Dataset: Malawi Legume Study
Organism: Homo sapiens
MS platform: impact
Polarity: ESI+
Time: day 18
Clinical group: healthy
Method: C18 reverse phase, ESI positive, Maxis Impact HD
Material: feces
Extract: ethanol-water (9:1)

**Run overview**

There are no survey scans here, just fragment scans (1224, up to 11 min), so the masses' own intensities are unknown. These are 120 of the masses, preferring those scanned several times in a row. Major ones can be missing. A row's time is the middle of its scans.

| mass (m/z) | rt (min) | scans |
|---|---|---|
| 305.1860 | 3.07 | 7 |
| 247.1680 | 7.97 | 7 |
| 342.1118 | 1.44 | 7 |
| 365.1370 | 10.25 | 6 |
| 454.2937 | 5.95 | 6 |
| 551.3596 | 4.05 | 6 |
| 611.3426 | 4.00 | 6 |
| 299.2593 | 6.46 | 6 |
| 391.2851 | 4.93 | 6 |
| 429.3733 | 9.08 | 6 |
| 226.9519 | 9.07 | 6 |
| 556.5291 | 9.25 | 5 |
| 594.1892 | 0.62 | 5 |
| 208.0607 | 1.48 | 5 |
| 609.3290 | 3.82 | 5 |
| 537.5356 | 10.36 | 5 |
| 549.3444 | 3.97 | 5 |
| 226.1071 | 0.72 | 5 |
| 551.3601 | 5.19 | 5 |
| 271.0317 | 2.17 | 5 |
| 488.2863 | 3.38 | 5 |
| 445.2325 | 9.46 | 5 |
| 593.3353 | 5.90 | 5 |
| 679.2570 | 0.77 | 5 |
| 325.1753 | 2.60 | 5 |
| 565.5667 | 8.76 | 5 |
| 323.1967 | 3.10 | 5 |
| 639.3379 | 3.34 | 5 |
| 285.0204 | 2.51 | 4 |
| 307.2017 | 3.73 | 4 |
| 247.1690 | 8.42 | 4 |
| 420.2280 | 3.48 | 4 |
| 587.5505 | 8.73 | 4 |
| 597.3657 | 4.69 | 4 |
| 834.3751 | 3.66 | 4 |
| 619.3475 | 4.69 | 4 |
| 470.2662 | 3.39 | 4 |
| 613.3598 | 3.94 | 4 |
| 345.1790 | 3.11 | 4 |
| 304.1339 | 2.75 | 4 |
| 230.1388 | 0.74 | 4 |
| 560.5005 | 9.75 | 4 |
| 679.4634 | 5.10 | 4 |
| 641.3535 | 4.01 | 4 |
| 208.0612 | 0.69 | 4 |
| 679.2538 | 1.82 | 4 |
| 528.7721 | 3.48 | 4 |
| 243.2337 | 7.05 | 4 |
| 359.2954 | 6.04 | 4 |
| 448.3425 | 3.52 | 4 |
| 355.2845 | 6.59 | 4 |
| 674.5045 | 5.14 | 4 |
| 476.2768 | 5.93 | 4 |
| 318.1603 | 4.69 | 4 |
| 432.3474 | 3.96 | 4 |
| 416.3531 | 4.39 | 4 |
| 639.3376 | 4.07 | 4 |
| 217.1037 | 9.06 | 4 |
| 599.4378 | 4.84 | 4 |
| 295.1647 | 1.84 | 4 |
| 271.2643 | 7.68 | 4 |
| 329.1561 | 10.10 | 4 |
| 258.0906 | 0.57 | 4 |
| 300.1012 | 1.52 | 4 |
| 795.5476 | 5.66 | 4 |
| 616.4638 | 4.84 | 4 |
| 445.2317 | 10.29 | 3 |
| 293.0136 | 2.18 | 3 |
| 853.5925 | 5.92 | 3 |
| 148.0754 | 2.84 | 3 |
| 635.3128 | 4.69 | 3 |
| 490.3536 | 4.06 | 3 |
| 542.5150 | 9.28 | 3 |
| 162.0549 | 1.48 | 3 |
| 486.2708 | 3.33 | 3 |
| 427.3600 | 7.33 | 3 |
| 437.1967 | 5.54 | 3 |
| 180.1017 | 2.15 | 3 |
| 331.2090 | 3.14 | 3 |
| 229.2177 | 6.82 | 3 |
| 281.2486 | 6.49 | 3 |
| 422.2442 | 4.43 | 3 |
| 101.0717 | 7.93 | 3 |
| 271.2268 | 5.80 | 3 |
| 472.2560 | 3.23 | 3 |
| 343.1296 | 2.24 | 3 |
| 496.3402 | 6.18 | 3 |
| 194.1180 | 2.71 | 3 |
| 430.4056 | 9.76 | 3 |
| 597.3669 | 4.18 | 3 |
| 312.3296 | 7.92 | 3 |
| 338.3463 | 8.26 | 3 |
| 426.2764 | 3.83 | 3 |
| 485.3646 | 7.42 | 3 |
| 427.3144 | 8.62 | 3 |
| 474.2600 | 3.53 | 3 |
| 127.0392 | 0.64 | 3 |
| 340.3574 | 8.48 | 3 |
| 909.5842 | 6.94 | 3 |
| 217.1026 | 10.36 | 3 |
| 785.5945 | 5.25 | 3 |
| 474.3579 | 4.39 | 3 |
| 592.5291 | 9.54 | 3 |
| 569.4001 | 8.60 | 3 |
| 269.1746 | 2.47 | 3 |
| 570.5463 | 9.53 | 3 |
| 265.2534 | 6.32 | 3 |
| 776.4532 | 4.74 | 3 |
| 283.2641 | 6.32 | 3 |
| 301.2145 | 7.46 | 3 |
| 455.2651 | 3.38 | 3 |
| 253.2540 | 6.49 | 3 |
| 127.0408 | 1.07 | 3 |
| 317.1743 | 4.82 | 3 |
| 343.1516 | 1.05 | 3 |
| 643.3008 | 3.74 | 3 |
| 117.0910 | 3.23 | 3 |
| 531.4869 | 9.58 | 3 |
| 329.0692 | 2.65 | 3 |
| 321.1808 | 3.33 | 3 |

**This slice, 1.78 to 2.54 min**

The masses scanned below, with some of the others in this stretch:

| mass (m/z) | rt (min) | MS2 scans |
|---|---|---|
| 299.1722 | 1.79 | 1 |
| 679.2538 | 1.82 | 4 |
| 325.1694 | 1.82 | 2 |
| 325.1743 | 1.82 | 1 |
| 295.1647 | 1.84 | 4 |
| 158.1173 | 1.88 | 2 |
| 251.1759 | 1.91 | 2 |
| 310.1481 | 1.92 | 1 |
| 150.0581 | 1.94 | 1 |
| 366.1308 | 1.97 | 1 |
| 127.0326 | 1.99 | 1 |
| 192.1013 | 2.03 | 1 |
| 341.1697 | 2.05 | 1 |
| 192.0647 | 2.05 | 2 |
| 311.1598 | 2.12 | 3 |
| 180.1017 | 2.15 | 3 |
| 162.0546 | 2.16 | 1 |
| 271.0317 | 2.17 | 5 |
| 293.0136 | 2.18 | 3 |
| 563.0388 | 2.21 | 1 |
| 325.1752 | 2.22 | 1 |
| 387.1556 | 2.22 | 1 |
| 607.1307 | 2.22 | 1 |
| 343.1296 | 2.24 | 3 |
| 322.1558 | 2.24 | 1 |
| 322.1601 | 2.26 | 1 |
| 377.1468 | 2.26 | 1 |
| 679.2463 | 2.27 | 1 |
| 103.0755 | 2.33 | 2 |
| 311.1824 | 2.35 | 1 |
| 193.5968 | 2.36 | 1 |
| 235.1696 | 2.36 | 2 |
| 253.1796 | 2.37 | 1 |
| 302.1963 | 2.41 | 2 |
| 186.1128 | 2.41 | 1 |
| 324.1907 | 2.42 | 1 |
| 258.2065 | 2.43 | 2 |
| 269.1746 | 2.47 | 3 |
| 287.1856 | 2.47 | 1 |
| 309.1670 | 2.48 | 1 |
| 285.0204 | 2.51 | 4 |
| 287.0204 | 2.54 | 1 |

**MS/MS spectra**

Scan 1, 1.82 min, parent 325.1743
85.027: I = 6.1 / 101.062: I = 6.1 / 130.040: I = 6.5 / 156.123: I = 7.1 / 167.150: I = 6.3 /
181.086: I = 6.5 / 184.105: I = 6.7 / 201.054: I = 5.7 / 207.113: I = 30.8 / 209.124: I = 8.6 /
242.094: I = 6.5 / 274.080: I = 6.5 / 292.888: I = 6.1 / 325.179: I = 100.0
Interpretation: No confident match or formula.

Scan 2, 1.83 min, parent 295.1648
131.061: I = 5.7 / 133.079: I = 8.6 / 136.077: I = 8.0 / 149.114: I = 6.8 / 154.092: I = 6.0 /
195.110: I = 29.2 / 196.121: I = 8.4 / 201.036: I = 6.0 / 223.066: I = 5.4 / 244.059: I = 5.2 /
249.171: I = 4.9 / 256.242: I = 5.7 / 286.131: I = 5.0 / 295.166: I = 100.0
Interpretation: Composition C15H23N2O4+; not identified further. A better scan would help confirm this.

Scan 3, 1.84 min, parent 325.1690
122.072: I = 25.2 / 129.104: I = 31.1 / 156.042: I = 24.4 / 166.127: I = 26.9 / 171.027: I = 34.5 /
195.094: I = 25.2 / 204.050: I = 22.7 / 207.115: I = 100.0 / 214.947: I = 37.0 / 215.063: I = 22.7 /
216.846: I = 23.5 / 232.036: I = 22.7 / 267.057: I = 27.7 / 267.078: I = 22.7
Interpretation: No annotation.

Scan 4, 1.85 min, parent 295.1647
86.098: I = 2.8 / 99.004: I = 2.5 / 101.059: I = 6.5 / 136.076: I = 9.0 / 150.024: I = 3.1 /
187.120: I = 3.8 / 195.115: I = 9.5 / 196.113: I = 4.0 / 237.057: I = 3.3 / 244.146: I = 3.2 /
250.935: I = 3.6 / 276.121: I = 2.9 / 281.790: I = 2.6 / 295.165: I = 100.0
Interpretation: Composition C15H23N2O4+; not identified further. A better scan would help confirm this.

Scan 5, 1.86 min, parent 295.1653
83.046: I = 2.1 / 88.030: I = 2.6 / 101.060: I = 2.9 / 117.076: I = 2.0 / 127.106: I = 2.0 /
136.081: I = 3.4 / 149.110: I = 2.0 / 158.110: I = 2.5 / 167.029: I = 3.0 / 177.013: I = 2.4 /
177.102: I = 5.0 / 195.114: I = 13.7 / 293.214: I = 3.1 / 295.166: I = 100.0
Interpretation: Composition C15H23N2O4+; not identified further. A better scan would help confirm this.

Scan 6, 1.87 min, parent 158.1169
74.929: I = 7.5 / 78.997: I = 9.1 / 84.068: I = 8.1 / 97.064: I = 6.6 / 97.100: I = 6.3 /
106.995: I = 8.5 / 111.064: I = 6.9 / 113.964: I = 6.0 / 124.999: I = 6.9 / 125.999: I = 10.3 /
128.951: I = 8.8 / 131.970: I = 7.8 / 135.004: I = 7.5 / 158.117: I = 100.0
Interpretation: Best ion formula, uncertain: C8H16NO2+. A better scan would help confirm this.

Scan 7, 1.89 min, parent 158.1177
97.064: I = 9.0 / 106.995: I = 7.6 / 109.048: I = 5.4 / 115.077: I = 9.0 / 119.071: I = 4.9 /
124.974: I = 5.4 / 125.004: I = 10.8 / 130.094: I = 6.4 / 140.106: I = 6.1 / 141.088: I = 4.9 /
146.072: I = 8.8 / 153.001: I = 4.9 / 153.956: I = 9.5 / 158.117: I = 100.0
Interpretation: Composition C8H16NO2+; not identified further.

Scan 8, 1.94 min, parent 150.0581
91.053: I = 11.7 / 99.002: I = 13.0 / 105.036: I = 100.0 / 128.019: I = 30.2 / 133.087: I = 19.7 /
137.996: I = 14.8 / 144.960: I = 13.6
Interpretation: Best ion formula, uncertain: C5H12NO2S+.

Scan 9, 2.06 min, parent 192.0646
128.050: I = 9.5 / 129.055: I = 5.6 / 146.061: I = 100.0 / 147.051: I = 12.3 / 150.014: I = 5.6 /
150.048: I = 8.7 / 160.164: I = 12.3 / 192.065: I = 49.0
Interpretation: Best ion formula, uncertain: C10H10NO3+.
Chance of each structure for C10H9NO3 [M+H]+: 31% (2-oxo-2,3-dihydro-1H-indol-3-yl)acetic acid, O=C(O)CC1C(O)=Nc2ccccc21 | 69% other
Annotated peaks: m/z 128.050 C9H6N+ (loss of CH2O2 + H2O) | m/z 146.061 C9H8NO+ (loss of CH2O2) | m/z 192.065 precursor

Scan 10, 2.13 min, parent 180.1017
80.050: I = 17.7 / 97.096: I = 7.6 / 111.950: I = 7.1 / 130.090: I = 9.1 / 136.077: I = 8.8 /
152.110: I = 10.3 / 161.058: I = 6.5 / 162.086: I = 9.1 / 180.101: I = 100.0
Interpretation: Ion C10H14NO2+, likely [M+H]+ of C10H13NO2; structure open.

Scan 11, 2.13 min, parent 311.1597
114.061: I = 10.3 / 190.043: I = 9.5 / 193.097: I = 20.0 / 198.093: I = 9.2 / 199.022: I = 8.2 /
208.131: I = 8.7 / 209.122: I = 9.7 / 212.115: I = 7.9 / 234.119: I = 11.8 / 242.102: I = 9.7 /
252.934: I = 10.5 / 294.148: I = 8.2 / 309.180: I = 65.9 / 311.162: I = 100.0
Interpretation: No confident match or formula.

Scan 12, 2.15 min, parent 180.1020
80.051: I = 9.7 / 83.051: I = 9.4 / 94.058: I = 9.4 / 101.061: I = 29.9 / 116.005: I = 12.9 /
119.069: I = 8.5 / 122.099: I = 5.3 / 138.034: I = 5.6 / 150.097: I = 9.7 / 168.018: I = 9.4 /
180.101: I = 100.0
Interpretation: Best ion formula, uncertain: C10H14NO2+. A better scan would help confirm this.

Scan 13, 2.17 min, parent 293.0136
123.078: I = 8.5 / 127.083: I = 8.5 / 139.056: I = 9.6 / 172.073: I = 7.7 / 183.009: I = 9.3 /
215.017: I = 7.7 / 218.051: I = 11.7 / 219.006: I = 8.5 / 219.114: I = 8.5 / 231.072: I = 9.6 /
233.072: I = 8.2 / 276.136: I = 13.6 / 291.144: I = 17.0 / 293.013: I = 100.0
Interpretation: Best ion formula, uncertain: C9H10N4NaO2S2+. A better scan would help confirm this.

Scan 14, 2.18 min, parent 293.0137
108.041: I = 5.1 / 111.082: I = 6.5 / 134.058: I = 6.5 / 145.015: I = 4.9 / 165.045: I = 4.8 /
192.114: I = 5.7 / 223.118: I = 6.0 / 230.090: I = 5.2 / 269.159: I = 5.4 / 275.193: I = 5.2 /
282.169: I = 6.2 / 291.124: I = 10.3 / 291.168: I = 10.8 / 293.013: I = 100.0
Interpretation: Best ion formula, uncertain: C9H10N4NaO2S2+. A better scan would help confirm this.

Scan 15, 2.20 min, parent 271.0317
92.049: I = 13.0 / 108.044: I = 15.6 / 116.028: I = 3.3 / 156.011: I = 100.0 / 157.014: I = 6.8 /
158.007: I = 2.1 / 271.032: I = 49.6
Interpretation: Neutral formula C9H10N4O2S2 ([M+H]+); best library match sulfamethizole, SMILES Cc1nnc(NS(=O)(=O)c2ccc(N)cc2)s1.
Annotated peaks: m/z 92.049 C6H6N+ from *c1ccc(N)cc1 | m/z 108.044 C6H6NO+ | m/z 116.028 C3H6N3S+ | m/z 156.011 C6H6NO2S+ from *S(=O)(=O)c1ccc(N)cc1 | m/z 271.032 precursor

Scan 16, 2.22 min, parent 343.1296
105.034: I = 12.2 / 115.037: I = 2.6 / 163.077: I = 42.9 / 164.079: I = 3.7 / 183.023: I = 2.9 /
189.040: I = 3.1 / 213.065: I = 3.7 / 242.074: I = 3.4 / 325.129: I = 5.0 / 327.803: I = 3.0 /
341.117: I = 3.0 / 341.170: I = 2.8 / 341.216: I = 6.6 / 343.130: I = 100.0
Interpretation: Ion C18H19N2O5+, likely [M+H]+ of C18H18N2O5; structure open. A better scan would help confirm this.
Annotated peaks: m/z 105.034 C7H5O+ | m/z 163.077 C10H11O2+ | m/z 213.065 C12H9N2O2+ | m/z 343.130 precursor

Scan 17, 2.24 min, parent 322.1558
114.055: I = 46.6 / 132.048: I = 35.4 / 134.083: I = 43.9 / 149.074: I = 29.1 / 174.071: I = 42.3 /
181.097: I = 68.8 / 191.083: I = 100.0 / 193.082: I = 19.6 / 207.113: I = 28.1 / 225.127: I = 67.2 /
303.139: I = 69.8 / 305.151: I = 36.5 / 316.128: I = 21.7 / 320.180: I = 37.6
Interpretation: Best ion formula, uncertain: C19H20N3O2+. A better scan would help confirm this.

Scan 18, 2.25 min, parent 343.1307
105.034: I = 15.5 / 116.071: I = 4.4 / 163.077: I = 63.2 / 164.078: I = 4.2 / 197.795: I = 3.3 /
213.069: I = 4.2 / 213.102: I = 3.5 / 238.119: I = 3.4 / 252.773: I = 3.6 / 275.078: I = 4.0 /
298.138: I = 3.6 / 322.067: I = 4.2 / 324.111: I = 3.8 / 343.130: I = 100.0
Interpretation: Best ion formula, uncertain: C18H19N2O5+. A better scan would help confirm this.
Annotated peaks: m/z 105.034 C7H5O+ | m/z 116.071 C5H10NO2+ | m/z 163.077 C10H11O2+ | m/z 213.069 C17H9+ | m/z 213.102 C13H13N2O+ | m/z 343.130 precursor

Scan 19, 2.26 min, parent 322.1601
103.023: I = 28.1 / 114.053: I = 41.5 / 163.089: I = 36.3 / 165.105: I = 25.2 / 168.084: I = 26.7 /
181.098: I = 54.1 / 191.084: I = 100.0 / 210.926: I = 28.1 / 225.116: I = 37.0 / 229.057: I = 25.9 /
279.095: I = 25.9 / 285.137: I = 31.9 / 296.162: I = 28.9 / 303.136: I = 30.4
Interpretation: No annotation.

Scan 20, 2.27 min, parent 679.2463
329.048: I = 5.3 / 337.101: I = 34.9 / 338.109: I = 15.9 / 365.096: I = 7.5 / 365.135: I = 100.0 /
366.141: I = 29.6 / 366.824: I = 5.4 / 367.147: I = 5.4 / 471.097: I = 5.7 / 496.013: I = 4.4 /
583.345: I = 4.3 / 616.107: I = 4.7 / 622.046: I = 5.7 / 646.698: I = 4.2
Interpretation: No annotation.

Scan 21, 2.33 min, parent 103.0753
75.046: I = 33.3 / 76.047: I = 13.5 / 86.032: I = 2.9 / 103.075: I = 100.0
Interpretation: Best ion formula, uncertain: C5H11O2+. A better scan would help confirm this.

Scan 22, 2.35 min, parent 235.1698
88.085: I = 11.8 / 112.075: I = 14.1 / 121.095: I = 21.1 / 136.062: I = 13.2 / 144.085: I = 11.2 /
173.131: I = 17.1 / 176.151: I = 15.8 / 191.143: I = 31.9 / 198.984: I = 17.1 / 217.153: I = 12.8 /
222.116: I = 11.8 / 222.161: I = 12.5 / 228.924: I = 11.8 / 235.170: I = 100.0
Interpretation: Composition C15H23O2+; not identified further.

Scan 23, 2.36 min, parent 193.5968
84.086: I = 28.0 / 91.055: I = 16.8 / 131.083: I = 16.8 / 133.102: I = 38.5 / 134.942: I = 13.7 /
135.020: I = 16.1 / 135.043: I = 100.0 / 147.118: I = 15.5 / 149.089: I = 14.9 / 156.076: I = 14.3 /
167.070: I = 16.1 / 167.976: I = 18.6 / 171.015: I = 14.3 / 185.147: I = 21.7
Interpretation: No annotation.

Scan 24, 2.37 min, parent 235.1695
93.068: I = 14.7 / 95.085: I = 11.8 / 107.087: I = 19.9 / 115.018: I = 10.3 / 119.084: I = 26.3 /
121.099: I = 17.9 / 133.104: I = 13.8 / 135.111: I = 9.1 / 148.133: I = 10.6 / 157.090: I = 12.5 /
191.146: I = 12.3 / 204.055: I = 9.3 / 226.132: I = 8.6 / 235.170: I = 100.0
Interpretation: Composition C15H23O2+; not identified further.

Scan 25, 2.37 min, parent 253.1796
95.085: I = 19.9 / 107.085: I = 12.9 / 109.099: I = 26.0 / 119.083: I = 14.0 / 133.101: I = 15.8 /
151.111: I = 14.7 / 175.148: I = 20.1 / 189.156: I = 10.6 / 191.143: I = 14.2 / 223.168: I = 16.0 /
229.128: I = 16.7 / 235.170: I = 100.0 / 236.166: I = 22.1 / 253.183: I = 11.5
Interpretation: Composition C15H25O3+; not identified further.
Annotated peaks: m/z 95.085 C7H11+ | m/z 107.085 C8H11+ | m/z 133.101 C10H13+ | m/z 151.111 C10H15O+ | m/z 175.148 C13H19+ (loss of C2H6O3) | m/z 191.143 C13H19O+ (loss of C2H6O2) | m/z 223.168 C14H23O2+ (loss of CH2O) | m/z 235.170 C15H23O2+ (loss of H2O) | m/z 253.183 precursor

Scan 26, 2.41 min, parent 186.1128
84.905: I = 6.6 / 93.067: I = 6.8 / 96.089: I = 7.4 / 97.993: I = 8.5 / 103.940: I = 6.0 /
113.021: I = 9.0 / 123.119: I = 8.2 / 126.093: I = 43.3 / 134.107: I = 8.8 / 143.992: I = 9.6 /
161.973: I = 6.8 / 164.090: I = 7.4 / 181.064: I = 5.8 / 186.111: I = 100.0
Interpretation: Ion C9H16NO3+, likely [M+H]+ of C9H15NO3; structure open.

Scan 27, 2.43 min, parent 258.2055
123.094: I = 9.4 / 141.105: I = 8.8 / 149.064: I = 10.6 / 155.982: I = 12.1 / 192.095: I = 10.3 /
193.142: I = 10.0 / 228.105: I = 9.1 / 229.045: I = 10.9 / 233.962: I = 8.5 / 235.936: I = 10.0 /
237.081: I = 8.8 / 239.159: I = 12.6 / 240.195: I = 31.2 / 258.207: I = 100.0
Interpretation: Best ion formula, uncertain: C14H28NO3+. A better scan would help confirm this.

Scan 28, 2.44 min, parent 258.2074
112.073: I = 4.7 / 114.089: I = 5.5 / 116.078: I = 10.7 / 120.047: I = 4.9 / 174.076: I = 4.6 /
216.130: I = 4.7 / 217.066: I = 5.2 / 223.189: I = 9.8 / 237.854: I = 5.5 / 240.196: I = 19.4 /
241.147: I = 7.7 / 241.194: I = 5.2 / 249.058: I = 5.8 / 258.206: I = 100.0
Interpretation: Best ion formula, uncertain: C14H28NO3+.

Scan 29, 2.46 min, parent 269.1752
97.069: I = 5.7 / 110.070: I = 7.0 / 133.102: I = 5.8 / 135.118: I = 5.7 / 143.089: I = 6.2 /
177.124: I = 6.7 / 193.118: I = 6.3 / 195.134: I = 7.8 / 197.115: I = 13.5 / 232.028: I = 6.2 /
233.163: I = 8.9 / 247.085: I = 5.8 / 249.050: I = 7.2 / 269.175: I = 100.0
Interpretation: Best ion formula, uncertain: C15H25O4+.

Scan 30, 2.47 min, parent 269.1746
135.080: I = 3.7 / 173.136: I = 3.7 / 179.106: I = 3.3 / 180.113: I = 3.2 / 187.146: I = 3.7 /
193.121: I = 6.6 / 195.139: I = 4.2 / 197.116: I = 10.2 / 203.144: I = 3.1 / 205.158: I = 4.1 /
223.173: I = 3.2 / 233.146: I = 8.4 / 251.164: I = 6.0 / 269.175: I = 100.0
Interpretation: Composition C15H25O4+; not identified further.

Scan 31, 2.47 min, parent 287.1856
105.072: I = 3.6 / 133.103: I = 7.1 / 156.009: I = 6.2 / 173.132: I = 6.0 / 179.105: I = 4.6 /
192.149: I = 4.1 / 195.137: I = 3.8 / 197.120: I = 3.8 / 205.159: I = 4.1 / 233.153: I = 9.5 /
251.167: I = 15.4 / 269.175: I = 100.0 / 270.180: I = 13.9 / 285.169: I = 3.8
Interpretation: Ion C15H27O5+, likely [M+H]+ of C15H26O5; structure open.
Annotated peaks: m/z 173.132 C13H17+ | m/z 205.159 C14H21O+ | m/z 233.153 C15H21O2+ (loss of 3 H2O) | m/z 269.175 C15H25O4+ (loss of H2O)

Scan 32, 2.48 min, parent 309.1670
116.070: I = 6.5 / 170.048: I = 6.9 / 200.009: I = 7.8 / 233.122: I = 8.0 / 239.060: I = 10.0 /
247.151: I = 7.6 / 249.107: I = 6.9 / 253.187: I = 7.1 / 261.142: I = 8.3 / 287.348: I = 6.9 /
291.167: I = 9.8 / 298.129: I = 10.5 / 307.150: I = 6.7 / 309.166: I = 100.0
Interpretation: Elutes with scan 31, and together they fit one molecule, C15H26O5, as [M+H]+ there and [M+Na]+ here. So this ion is probably C15H26NaO5+.

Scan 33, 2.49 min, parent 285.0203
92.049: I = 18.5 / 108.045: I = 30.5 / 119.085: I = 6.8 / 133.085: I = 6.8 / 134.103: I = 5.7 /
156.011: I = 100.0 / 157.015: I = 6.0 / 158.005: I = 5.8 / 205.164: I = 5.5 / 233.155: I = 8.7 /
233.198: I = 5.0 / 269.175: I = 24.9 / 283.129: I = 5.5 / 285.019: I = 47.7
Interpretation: [M+H]+ of C10H9ClN4O2S; best candidate, uncertain: Sulfachloropyridazine, Nc1ccc(S(=O)(=O)Nc2ccc(Cl)nn2)cc1. Likely class: Benzene and substituted derivatives.
Chance of each structure for C10H9ClN4O2S [M+H]+: 57% Sulfachloropyridazine, Nc1ccc(S(=O)(=O)Nc2ccc(Cl)nn2)cc1 | 36% Sulfaclozine, Nc1ccc(S(=O)(=O)Nc2cncc(Cl)n2)cc1 | 3% sulfachlorpyrazine, Nc1ccc(S(=O)(=O)Nc2cnc(Cl)cn2)cc1 | 4% other
Annotated peaks: m/z 92.049 C6H6N+ | m/z 108.045 C6H6NO+ | m/z 156.011 C6H6NO2S+ | m/z 285.019 precursor

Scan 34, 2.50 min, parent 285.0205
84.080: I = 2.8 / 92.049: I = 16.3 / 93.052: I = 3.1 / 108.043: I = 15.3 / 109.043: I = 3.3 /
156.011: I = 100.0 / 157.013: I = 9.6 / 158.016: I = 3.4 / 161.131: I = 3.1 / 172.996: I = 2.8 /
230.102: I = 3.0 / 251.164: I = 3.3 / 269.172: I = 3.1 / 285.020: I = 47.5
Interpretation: Likely Sulfachloropyridazine, Nc1ccc(S(=O)(=O)Nc2ccc(Cl)nn2)cc1 (C10H9ClN4O2S, [M+H]+). Likely class: Benzene and substituted derivatives.
Chance of each structure for C10H9ClN4O2S [M+H]+: 86% Sulfachloropyridazine, Nc1ccc(S(=O)(=O)Nc2ccc(Cl)nn2)cc1 | 4% Sulfaclozine, Nc1ccc(S(=O)(=O)Nc2cncc(Cl)n2)cc1 | 10% other
Annotated peaks: m/z 92.049 C6H6N+ from *c1ccc(N)cc1 | m/z 156.011 C6H6NO2S+ from *S(=O)(=O)c1ccc(N)cc1 | m/z 285.020 precursor

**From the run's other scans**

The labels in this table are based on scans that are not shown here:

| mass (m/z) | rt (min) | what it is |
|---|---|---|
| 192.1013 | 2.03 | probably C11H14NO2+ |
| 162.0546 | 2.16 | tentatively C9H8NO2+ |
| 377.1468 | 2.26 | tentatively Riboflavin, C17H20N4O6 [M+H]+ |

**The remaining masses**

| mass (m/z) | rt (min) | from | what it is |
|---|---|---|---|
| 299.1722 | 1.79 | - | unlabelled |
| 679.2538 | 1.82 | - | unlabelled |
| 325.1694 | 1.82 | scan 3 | unlabelled |
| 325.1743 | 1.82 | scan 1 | unlabelled |
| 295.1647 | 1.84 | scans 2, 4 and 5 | probably C15H23N2O4+ |
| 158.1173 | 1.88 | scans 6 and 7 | tentatively C8H16NO2+ |
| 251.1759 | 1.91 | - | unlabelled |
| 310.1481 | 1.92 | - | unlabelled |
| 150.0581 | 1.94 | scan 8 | tentatively C5H12NO2S+ |
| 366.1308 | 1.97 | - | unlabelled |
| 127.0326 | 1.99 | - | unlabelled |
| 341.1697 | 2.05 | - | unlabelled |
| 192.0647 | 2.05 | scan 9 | tentatively C10H10NO3+ |
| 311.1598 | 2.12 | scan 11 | unlabelled |
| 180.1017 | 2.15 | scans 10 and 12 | probably C10H13NO2 [M+H]+ |
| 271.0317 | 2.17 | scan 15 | putatively sulfamethizole, C9H10N4O2S2 [M+H]+, often an added standard |
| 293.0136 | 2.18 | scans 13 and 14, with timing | probably [M+Na]+ of the molecule that gives 271.0317 (putatively sulfamethizole), often an added standard |
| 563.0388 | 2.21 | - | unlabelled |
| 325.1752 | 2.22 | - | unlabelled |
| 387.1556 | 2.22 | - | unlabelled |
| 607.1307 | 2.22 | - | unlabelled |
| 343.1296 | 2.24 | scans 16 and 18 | probably C18H18N2O5 [M+H]+ |
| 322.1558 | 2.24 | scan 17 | tentatively C19H20N3O2+ |
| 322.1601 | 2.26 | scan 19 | unlabelled |
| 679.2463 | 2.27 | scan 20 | unlabelled |
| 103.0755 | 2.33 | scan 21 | tentatively C5H11O2+ |
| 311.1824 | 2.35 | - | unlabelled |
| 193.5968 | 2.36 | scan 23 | unlabelled |
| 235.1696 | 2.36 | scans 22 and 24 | probably C15H23O2+ |
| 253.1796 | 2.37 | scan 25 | C15H25O3+ |
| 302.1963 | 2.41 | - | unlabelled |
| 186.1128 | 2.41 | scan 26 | probably C9H15NO3 [M+H]+ |
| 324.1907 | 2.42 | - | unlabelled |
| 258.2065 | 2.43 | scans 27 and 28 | tentatively C14H28NO3+ |
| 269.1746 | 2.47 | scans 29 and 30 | tentatively C15H25O4+ |
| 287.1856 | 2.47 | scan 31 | probably C15H26O5 [M+H]+ |
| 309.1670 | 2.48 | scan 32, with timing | probably [M+Na]+ of the molecule that gives 287.1856 (C15H26O5) |
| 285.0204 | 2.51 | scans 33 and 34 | likely Sulfachloropyridazine, C10H9ClN4O2S [M+H]+, often an added standard |
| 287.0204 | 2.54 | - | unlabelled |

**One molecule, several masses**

- At 2.17 min, 2 masses probably come from one molecule, putatively sulfamethizole (C9H10N4O2S2), often an added standard: 271.0317 [M+H]+ and 293.0136 [M+Na]+.
- At 2.47 min, 2 masses probably come from one molecule, C15H26O5: 287.1856 [M+H]+ and 309.1670 [M+Na]+.